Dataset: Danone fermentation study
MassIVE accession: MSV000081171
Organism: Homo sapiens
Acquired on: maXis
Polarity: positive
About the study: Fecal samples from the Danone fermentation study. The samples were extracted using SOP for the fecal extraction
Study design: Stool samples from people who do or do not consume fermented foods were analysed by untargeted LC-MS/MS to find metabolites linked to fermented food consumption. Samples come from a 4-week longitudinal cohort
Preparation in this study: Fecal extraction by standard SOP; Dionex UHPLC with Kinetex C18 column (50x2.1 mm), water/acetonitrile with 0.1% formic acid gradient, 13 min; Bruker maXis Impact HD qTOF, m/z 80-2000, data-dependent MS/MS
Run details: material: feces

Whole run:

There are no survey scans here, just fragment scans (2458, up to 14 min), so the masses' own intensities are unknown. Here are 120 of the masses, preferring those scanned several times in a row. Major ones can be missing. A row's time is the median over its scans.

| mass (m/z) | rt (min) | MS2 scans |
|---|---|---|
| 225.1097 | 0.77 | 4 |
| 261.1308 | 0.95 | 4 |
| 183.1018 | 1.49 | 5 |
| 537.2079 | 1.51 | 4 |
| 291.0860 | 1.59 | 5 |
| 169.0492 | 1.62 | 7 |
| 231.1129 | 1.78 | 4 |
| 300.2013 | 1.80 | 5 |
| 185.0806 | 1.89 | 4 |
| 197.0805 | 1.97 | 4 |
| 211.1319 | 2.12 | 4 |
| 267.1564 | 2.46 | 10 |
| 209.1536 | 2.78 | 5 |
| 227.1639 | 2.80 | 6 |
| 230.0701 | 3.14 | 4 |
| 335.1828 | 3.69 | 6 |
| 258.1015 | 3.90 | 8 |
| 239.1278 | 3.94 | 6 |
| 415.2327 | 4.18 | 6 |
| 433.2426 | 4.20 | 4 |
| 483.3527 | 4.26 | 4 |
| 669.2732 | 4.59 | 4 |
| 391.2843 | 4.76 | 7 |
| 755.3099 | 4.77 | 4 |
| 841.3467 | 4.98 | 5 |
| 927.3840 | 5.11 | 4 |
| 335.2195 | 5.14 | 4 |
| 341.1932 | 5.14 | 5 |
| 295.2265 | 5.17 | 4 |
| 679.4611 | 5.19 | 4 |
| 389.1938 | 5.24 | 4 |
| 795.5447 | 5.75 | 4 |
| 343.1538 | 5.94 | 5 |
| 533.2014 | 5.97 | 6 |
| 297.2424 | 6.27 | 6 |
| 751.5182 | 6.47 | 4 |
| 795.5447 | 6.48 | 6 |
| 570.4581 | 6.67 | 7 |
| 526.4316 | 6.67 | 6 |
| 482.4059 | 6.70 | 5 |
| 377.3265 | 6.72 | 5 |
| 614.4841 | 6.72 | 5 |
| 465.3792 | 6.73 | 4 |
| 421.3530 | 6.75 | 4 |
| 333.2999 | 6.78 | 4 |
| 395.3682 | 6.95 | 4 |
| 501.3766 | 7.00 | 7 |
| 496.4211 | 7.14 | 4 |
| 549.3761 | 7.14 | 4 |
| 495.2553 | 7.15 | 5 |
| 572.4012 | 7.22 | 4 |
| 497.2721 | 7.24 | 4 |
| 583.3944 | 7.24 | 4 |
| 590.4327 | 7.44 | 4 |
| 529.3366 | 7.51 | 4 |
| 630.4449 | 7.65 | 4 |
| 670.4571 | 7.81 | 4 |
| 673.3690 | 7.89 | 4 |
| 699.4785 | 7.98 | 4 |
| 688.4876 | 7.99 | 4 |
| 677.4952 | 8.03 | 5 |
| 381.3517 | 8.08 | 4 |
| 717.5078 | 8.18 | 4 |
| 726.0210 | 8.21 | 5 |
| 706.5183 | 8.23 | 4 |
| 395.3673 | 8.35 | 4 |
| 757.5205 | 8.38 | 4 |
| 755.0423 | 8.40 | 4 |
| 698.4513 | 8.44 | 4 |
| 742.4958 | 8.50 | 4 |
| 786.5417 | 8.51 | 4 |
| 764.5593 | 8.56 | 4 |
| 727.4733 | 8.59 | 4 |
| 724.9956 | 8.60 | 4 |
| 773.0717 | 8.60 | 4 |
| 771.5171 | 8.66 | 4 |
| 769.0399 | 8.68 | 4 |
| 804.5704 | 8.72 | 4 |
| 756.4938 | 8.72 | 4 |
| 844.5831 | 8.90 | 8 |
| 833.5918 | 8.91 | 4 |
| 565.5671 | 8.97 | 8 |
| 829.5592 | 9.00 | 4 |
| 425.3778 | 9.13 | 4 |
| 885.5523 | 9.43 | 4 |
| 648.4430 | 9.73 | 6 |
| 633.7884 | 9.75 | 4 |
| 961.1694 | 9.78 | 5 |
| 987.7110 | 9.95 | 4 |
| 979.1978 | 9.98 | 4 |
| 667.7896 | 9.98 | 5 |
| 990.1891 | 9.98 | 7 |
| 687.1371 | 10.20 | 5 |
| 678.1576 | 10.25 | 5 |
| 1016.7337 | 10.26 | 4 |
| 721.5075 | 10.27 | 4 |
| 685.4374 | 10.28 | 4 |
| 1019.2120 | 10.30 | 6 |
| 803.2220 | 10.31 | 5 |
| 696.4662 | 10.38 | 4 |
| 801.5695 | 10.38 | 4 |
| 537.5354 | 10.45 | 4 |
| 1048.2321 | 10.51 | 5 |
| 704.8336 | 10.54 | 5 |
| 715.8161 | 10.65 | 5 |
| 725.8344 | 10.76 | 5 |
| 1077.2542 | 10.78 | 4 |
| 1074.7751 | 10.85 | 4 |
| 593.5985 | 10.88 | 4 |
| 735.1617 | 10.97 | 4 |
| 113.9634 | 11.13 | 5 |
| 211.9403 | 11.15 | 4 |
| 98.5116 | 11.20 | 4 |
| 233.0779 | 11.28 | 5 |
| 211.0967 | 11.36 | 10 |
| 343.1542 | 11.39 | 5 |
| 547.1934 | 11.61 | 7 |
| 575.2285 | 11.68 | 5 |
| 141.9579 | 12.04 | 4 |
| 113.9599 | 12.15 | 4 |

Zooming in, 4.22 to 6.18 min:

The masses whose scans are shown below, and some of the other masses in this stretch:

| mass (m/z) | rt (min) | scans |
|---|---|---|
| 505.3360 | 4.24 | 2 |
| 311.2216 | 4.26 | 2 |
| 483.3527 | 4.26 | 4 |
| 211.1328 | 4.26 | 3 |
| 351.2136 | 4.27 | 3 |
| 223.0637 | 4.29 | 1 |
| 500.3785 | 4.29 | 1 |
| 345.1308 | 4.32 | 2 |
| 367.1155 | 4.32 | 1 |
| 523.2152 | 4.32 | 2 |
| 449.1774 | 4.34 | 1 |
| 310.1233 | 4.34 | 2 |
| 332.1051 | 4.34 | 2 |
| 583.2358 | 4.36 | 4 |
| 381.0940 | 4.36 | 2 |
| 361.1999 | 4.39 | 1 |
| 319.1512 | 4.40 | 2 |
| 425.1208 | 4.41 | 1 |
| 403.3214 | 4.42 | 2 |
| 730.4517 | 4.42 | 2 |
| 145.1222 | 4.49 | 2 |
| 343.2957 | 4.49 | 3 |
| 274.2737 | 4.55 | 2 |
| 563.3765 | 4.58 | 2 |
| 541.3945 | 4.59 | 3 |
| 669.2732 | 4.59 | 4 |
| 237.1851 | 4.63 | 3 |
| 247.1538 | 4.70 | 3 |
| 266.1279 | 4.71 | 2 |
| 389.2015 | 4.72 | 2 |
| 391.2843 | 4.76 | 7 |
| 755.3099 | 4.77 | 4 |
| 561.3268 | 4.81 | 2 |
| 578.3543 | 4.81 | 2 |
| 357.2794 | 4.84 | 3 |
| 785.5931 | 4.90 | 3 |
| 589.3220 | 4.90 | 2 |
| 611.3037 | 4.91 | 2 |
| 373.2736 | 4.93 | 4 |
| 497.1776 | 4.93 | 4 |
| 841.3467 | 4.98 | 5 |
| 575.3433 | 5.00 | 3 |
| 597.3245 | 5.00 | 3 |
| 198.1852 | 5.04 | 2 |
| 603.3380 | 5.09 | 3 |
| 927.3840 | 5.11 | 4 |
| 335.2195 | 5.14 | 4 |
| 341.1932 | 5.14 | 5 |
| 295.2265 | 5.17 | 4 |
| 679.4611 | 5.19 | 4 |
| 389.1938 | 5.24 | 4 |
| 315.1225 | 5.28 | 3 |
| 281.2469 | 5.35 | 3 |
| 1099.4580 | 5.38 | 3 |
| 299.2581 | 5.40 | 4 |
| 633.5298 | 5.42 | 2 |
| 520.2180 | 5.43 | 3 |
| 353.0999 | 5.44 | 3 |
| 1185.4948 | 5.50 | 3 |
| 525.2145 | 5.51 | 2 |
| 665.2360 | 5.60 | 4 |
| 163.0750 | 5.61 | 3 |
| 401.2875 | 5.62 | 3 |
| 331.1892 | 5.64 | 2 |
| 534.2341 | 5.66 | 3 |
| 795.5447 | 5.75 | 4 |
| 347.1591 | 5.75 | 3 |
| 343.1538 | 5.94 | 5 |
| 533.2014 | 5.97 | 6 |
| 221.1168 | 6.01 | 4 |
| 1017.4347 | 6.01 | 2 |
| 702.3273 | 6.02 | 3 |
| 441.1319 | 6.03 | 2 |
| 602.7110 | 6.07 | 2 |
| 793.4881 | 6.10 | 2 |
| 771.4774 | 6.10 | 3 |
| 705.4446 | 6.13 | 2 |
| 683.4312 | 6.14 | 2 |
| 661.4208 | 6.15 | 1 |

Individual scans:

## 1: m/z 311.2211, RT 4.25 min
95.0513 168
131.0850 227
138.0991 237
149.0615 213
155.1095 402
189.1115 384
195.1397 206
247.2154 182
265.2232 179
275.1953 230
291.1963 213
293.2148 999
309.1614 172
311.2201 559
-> Tentative composition C18H31O4+. Much of the strong signal is not assigned to this ion.

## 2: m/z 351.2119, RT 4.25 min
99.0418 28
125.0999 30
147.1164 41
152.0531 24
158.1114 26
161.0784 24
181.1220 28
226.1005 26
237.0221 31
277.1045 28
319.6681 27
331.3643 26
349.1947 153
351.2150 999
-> Tentative composition C18H32NaO5+. Another ion of the same compound would help confirm this.

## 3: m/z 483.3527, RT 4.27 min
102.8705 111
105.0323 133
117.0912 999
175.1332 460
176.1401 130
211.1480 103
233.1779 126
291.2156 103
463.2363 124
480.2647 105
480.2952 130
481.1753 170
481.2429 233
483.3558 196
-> Likely PPG (8), CC(O)COC(C)COC(C)COC(C)COC(C)COC(C)COC(C)COC(C)CO (C24H50O9, [M+H]+). Likely class: Organooxygen compounds.
Peaks:
  m/z 117.0912 C6H13O2+
  m/z 175.1332 C9H19O3+
  m/z 211.1480 C16H19+
  m/z 291.2156 C15H31O5+
  m/z 483.3558 C24H51O9+ (precursor)
Chance of each structure for C24H50O9 [M+H]+:
  PPG (8), CC(O)COC(C)COC(C)COC(C)COC(C)COC(C)COC(C)COC(C)CO (82%)
  CC(O)COC(C)COC(C)COC(C)COCC(C)OCC(C)OCC(C)OCC(C)O (5%)
  other (13%)

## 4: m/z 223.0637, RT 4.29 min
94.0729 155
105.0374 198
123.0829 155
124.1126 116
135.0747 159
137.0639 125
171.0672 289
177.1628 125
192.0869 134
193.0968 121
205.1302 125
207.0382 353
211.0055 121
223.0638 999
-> Precursor loses C3H2O3 to 137.0639.

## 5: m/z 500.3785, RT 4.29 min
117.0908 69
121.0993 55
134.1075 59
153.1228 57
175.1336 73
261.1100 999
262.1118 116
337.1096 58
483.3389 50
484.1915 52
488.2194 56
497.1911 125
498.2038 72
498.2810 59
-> Comes out with scan 3, and together they fit one molecule, C24H50O9, as [M+H]+ there and [M+NH4]+ here. The ion is then C24H54NO9+.

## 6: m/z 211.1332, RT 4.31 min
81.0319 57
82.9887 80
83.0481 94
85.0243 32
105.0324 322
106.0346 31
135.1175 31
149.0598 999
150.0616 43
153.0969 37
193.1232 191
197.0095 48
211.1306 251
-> Composition C12H19O3+; not identified further. This scan alone may not settle the call.
Peaks:
  m/z 83.0481 C5H7O+
  m/z 149.0598 C9H9O2+
  m/z 193.1232 C12H17O2+ (loss of H2O)
  m/z 211.1306 C12H19O3+ (precursor)

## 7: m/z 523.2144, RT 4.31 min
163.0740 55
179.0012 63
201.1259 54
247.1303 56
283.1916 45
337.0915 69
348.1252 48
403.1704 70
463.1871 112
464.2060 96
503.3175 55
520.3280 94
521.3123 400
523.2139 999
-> Tentative composition C24H36NaO11+. This scan alone may not settle the call.

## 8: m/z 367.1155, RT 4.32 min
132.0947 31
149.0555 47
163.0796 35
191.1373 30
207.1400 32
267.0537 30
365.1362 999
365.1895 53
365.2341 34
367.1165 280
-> Tentative composition C19H20NaO6+. This scan alone may not settle the call. Much of the strong signal is not assigned to this ion.

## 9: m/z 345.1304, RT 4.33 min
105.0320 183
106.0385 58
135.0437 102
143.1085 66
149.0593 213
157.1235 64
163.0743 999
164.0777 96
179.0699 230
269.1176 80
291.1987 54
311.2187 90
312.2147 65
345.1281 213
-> Tentative composition C17H22NaO6+. This scan alone may not settle the call.
Peaks:
  m/z 135.0437 C8H7O2+
  m/z 149.0593 C9H9O2+
  m/z 163.0743 C10H11O2+
  m/z 179.0699 C10H11O3+
  m/z 269.1176 C17H17O3+
  m/z 345.1281 C17H22NaO6+ (precursor)

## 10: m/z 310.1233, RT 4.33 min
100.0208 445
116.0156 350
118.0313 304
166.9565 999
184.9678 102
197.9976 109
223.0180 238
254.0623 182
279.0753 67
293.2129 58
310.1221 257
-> Ion C12H25NO4PS+, likely [M+H]+ of C12H24NO4PS; structure open.
Peaks:
  m/z 100.0208 C4H6NS+
  m/z 116.0156 C4H6NOS+
  m/z 118.0313 C4H8NOS+
  m/z 166.9565 C3H4O4PS+
  m/z 197.9976 C4H9NO4PS+
  m/z 223.0180 C7H12O4PS+ (loss of C5H13N)
  m/z 254.0623 C8H17NO4PS+ (loss of C4H8)
  m/z 310.1221 C12H25NO4PS+ (precursor)

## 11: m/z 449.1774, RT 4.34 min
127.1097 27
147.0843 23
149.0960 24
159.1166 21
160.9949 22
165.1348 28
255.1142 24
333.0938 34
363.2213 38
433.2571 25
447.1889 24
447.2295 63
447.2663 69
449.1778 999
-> Tentative composition C21H30NaO9+. This scan alone may not settle the call.

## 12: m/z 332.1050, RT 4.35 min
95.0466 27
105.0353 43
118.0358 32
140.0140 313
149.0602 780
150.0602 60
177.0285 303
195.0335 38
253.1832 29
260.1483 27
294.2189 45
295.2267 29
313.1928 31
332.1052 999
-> Comes out with scan 10, and together they fit one molecule, C12H24NO4PS, as [M+H]+ there and [M+Na]+ here. Going by this scan only: Tentative composition C18H19ClNO3+. This scan alone may not settle the call.
Peaks:
  m/z 149.0602 C9H9O2+
  m/z 332.1052 C18H19ClNO3+ (precursor)

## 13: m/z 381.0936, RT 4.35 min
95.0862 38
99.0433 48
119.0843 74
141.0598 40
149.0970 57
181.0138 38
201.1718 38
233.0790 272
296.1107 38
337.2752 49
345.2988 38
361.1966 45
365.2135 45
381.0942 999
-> Tentative composition C19H18NaO7+. This scan alone may not settle the call.

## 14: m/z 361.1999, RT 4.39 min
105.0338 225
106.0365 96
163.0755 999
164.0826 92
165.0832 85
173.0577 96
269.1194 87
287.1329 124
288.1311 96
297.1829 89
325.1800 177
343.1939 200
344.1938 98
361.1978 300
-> Tentative composition C21H29O5+.
Peaks:
  m/z 105.0338 C7H5O+
  m/z 163.0755 C10H11O2+
  m/z 297.1829 C20H25O2+ (loss of CH2O2 + H2O)
  m/z 325.1800 C21H25O3+ (loss of 2 H2O)
  m/z 361.1978 C21H29O5+ (precursor)

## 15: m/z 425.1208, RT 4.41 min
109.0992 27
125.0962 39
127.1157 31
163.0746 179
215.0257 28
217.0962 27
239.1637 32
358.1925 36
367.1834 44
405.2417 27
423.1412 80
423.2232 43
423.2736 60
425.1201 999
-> Tentative composition C21H22NaO8+.

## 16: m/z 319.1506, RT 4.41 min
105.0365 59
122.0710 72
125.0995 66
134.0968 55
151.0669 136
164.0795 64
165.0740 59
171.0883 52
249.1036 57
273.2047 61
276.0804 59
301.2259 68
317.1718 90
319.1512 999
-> Tentative composition C16H24NaO5+. This scan alone may not settle the call.

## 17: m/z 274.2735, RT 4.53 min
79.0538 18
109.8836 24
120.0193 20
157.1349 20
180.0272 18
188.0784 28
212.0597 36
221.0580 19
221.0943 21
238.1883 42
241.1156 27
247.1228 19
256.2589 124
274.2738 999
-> Tentative composition C16H36NO2+.

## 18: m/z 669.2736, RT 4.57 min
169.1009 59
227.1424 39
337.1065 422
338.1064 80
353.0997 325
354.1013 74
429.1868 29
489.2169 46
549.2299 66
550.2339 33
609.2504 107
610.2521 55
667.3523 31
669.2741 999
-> Tentative composition C30H46NaO15+. This scan alone may not settle the call.
Peaks:
  m/z 169.1009 C13H13+
  m/z 227.1424 C16H19O+
  m/z 337.1065 C20H17O5+
  m/z 429.1868 C22H30NaO7+
  m/z 489.2169 C19H37O14+
  m/z 609.2504 C28H42NaO13+ (loss of C2H4O2)
  m/z 669.2741 C30H46NaO15+ (precursor)

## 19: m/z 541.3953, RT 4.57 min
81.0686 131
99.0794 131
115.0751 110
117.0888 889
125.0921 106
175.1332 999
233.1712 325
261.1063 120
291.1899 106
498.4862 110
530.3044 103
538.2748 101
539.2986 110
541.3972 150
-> Likely PPG (9), CC(O)COC(C)COC(C)COC(C)COC(C)COC(C)COC(C)COC(C)COC(C)CO (C27H56O10, [M+H]+).

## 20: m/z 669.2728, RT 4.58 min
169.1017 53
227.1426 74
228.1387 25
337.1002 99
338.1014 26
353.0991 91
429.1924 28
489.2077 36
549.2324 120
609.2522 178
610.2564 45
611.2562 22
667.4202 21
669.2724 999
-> Tentative composition C30H46NaO15+. This scan alone may not settle the call.
Peaks:
  m/z 169.1017 C13H13+
  m/z 227.1426 C16H19O+
  m/z 489.2077 C24H34NaO9+
  m/z 609.2522 C28H42NaO13+ (loss of C2H4O2)
  m/z 669.2724 C30H46NaO15+ (precursor)

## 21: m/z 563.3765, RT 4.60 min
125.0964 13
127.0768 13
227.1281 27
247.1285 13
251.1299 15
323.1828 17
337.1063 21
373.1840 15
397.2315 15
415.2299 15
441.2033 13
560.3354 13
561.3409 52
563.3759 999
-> Comes out with scan 19, and together they fit one molecule, C27H56O10, as [M+H]+ there and [M+Na]+ here. The ion is then C27H56NaO10+.

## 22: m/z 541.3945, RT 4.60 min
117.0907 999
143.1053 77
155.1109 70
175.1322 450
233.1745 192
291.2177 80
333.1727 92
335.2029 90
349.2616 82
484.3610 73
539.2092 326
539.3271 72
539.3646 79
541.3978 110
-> Likely PPG (9), CC(O)COC(C)COC(C)COC(C)COC(C)COC(C)COC(C)COC(C)COC(C)CO (C27H56O10, [M+H]+).
Peaks:
  m/z 117.0907 C6H13O2+
  m/z 175.1322 C9H19O3+
  m/z 233.1745 C12H25O4+
  m/z 291.2177 C15H31O5+
  m/z 541.3978 C27H57O10+ (precursor)
Chance of each structure for C27H56O10 [M+H]+:
  PPG (9), CC(O)COC(C)COC(C)COC(C)COC(C)COC(C)COC(C)COC(C)COC(C)CO (83%)
  other (17%)

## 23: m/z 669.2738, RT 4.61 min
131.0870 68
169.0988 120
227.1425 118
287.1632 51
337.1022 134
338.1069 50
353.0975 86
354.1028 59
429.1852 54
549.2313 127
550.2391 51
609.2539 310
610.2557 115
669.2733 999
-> Tentative composition C30H46NaO15+. This scan alone may not settle the call.
Peaks:
  m/z 227.1425 C16H19O+
  m/z 669.2733 C30H46NaO15+ (precursor)

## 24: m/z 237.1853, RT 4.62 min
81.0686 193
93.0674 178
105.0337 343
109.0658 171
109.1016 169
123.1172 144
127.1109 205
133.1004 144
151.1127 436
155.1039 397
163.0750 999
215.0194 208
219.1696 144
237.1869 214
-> Composition C15H25O2+; not identified further. Much of the strong signal is not assigned to this ion.

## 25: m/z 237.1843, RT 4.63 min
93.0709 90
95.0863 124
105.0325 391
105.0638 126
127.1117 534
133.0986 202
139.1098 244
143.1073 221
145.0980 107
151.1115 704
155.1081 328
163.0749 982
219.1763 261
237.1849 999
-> Tentative composition C15H25O2+.

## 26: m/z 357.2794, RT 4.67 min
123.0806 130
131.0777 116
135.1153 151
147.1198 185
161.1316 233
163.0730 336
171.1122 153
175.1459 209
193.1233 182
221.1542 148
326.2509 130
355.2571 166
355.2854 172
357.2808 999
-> Tentative composition C24H37O2+.

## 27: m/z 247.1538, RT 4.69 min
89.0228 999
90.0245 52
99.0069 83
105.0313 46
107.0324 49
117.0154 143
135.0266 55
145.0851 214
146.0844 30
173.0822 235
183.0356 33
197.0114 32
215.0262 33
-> Ion C12H23O5+, likely [M+H]+ of C12H22O5; structure open. This scan alone may not settle the call.
Peaks:
  m/z 89.0228 C3H5O3+
  m/z 99.0069 C4H3O3+
  m/z 145.0851 C7H13O3+
Chance of each structure for C12H22O5 [M+H]+:
  dibutyl (s)-malate, CCCCOC(=O)CC(O)C(=O)OCCCC (17%)
  butyl 2-(2-butoxy-2-oxoethoxy)acetate, CCCCOC(=O)COCC(=O)OCCCC (5%)
  other (78%)

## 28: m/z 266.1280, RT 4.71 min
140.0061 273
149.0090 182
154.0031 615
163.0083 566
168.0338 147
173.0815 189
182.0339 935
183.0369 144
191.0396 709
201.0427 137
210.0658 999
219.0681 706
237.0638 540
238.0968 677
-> Precursor loses C2H4 to 238.0968, C4H8 to 210.0658.

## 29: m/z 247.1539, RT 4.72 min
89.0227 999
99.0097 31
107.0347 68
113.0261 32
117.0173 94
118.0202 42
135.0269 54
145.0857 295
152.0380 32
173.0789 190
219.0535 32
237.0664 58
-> Tentative composition C12H23O5+. This scan alone may not settle the call.
Peaks:
  m/z 89.0227 C3H5O3+
  m/z 107.0347 C3H7O4+
  m/z 117.0173 C4H5O4+
  m/z 145.0857 C7H13O3+
Chance of each structure for C12H22O5 [M+H]+:
  butyl 2-(2-butoxy-2-oxoethoxy)acetate, CCCCOC(=O)COCC(=O)OCCCC (21%)
  dibutyl (s)-malate, CCCCOC(=O)CC(O)C(=O)OCCCC (6%)
  other (73%)

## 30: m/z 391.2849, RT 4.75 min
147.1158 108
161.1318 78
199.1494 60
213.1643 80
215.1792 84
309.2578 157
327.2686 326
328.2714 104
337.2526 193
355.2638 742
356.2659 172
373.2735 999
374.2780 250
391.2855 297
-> Tentatively 12-Ketolithocholic acid, CC(CCC(=O)O)C1CCC2C3CCC4CC(O)CCC4(C)C3CC(=O)C12C (C24H38O4, [M+H]+). Likely class: Steroids and steroid derivatives.
Peaks:
  m/z 147.1158 C11H15+
  m/z 161.1318 C12H17+
  m/z 213.1643 C16H21+
  m/z 215.1792 C16H23+
  m/z 309.2578 C23H33+
  m/z 327.2686 C23H35O+ (loss of CH2O2 + H2O)
  m/z 337.2526 C24H33O+ (loss of 3 H2O)
  m/z 355.2638 C24H35O2+ (loss of 2 H2O)
  m/z 373.2735 C24H37O3+ (loss of H2O)
  m/z 391.2855 C24H39O4+ (precursor)
Chance of each structure for C24H38O4 [M+H]+:
  12-Ketolithocholic acid, CC(CCC(=O)O)C1CCC2C3CCC4CC(O)CCC4(C)C3CC(=O)C12C (59%)
  CC(CCC(=O)O)C1CCC2C3CCC4CCCCC4(C)C3C(=O)C(O)C12C (7%)
  3beta-Hydroxy-11-oxo-5beta-cholan-24-oic Acid, CC(CCC(=O)O)C1CCC2C3CCC4CC(O)CCC4(C)C3C(=O)CC12C (4%)
  3a,7k-chenodeoxy-cholic-acid, CC(CCC(=O)O)C1CCC2C3C(=O)CC4CC(O)CCC4(C)C3CCC12C (4%)
  7beta-Hydroxy-12-oxo-5beta-cholan-24-oic Acid, CC(CCC(=O)O)C1CCC2C3C(O)CC4CCCCC4(C)C3CC(=O)C12C (4%)
  other (22%)

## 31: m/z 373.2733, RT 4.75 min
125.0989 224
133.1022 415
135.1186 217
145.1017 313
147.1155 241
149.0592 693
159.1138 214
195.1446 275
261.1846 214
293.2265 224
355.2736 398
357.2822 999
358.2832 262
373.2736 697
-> Tentative composition C24H37O3+.

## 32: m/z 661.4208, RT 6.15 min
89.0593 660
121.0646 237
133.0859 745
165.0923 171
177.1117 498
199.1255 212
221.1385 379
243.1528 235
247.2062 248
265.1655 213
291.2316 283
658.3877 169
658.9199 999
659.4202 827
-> Fragments with one fitting formula: 133.0859 C6H13O3+, 89.0593 C4H9O2+. Often a marker: 133.0859 (polyethylene glycol unit), 89.0593 (polyethylene glycol unit); isomers are possible.

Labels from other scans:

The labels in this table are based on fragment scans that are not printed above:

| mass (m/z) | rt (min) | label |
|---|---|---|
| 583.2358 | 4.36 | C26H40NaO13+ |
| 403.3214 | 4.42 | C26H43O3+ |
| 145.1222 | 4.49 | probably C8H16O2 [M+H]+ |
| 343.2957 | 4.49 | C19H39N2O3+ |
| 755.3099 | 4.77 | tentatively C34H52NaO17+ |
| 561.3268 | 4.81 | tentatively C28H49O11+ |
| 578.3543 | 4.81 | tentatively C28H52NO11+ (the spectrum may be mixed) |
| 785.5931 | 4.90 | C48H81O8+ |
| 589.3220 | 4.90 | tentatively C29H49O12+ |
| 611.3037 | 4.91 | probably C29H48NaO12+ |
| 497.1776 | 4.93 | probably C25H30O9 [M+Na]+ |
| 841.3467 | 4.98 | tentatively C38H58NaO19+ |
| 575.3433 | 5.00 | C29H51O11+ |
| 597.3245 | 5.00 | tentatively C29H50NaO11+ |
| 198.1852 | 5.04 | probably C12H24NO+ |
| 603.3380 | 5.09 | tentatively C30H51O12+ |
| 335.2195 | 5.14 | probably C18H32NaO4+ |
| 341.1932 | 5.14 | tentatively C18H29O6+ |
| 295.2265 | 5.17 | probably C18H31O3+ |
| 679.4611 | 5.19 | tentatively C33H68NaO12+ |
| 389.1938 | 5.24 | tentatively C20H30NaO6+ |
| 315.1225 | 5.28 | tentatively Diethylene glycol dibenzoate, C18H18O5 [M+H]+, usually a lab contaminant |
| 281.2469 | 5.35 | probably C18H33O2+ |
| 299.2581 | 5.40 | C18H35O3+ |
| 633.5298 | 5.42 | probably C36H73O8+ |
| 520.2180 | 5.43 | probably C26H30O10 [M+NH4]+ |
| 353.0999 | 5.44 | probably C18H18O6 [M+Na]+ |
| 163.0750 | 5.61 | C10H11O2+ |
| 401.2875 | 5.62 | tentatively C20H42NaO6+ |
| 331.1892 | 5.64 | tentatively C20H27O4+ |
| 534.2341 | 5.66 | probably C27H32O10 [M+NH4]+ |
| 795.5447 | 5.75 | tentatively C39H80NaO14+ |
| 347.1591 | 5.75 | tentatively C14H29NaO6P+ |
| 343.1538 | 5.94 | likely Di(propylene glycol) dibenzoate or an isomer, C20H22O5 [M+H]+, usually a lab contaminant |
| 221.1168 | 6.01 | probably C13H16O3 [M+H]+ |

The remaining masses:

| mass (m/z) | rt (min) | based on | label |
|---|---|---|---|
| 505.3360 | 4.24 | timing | probably [M+Na]+ of the molecule that gives 483.3527 (likely PPG (8)), usually a lab contaminant |
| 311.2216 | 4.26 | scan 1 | tentatively C18H31O4+ (the spectrum may be mixed) |
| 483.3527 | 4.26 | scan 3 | likely PPG (8), C24H50O9 [M+H]+, usually a lab contaminant |
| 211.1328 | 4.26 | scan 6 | probably C12H19O3+ |
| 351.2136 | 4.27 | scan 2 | tentatively C18H32NaO5+ |
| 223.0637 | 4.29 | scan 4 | unassigned |
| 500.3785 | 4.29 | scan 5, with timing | probably [M+NH4]+ of the molecule that gives 483.3527 (likely PPG (8)), usually a lab contaminant |
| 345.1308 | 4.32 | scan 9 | tentatively C17H22NaO6+ |
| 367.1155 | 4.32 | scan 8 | tentatively C19H20NaO6+ (the spectrum may be mixed) |
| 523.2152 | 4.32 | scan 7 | tentatively C24H36NaO11+ |
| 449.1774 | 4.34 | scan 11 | tentatively C21H30NaO9+ |
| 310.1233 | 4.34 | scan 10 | probably C12H24NO4PS [M+H]+ |
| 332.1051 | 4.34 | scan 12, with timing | tentatively C18H19ClNO3+, though it may just be [M+Na]+ of the molecule that gives 310.1233 (C12H24NO4PS) |
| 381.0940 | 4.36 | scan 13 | tentatively C19H18NaO7+ |
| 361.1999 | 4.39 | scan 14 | tentatively C21H29O5+ |
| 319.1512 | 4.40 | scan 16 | tentatively C16H24NaO5+ |
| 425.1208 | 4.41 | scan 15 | tentatively C21H22NaO8+ |
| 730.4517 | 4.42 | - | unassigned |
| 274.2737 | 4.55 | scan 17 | tentatively C16H36NO2+ |
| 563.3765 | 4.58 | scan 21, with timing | probably [M+Na]+ of the molecule that gives 541.3945 (likely PPG (9)), usually a lab contaminant |
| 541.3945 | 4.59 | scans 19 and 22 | likely PPG (9), C27H56O10 [M+H]+, usually a lab contaminant |
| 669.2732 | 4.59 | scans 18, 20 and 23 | tentatively C30H46NaO15+ |
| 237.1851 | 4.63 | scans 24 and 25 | probably C15H25O2+ (the spectrum may be mixed) |
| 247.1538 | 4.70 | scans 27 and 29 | probably C12H22O5 [M+H]+ |
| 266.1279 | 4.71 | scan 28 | unassigned |
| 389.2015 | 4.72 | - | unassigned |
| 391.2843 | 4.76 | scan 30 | tentatively 12-Ketolithocholic acid, C24H38O4 [M+H]+ |
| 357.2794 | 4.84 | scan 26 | tentatively C24H37O2+ |
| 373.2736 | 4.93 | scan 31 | tentatively C24H37O3+ |
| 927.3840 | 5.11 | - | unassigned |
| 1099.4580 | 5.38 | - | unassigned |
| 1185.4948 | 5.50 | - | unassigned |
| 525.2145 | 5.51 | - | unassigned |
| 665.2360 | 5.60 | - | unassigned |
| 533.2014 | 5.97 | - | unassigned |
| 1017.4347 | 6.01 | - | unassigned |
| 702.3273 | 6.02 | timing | probably [2M+NH4]+ of the molecule that gives 343.1538 (likely Di(propylene glycol) dibenzoate or an isomer), usually a lab contaminant |
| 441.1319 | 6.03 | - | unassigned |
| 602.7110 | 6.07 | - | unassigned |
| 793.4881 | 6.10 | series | probably a PEG-type polymer or detergent, one of a series 44.026 Da apart in neutral mass |
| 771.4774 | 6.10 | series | probably a PEG-type polymer or detergent, one of a series 44.026 Da apart in neutral mass |
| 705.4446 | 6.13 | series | probably a PEG-type polymer or detergent, one of a series 44.026 Da apart in neutral mass |
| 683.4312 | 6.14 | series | probably a PEG-type polymer or detergent, one of a series 44.026 Da apart in neutral mass |
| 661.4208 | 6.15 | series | probably a PEG-type polymer or detergent, one of a series 44.026 Da apart in neutral mass |

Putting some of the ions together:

- At 4.26 min, 3 masses probably come from one molecule, likely PPG (8) (C24H50O9), usually a lab contaminant: 483.3527 [M+H]+, 505.3360 [M+Na]+ and 500.3785 [M+NH4]+.
- At 4.59 min, 2 masses probably come from one molecule, likely PPG (9) (C27H56O10), usually a lab contaminant: 541.3945 [M+H]+ and 563.3765 [M+Na]+.
- At 5.94 min, 2 masses probably come from one molecule, likely Di(propylene glycol) dibenzoate or an isomer (C20H22O5), usually a lab contaminant: 343.1538 [M+H]+ and 702.3273 [2M+NH4]+.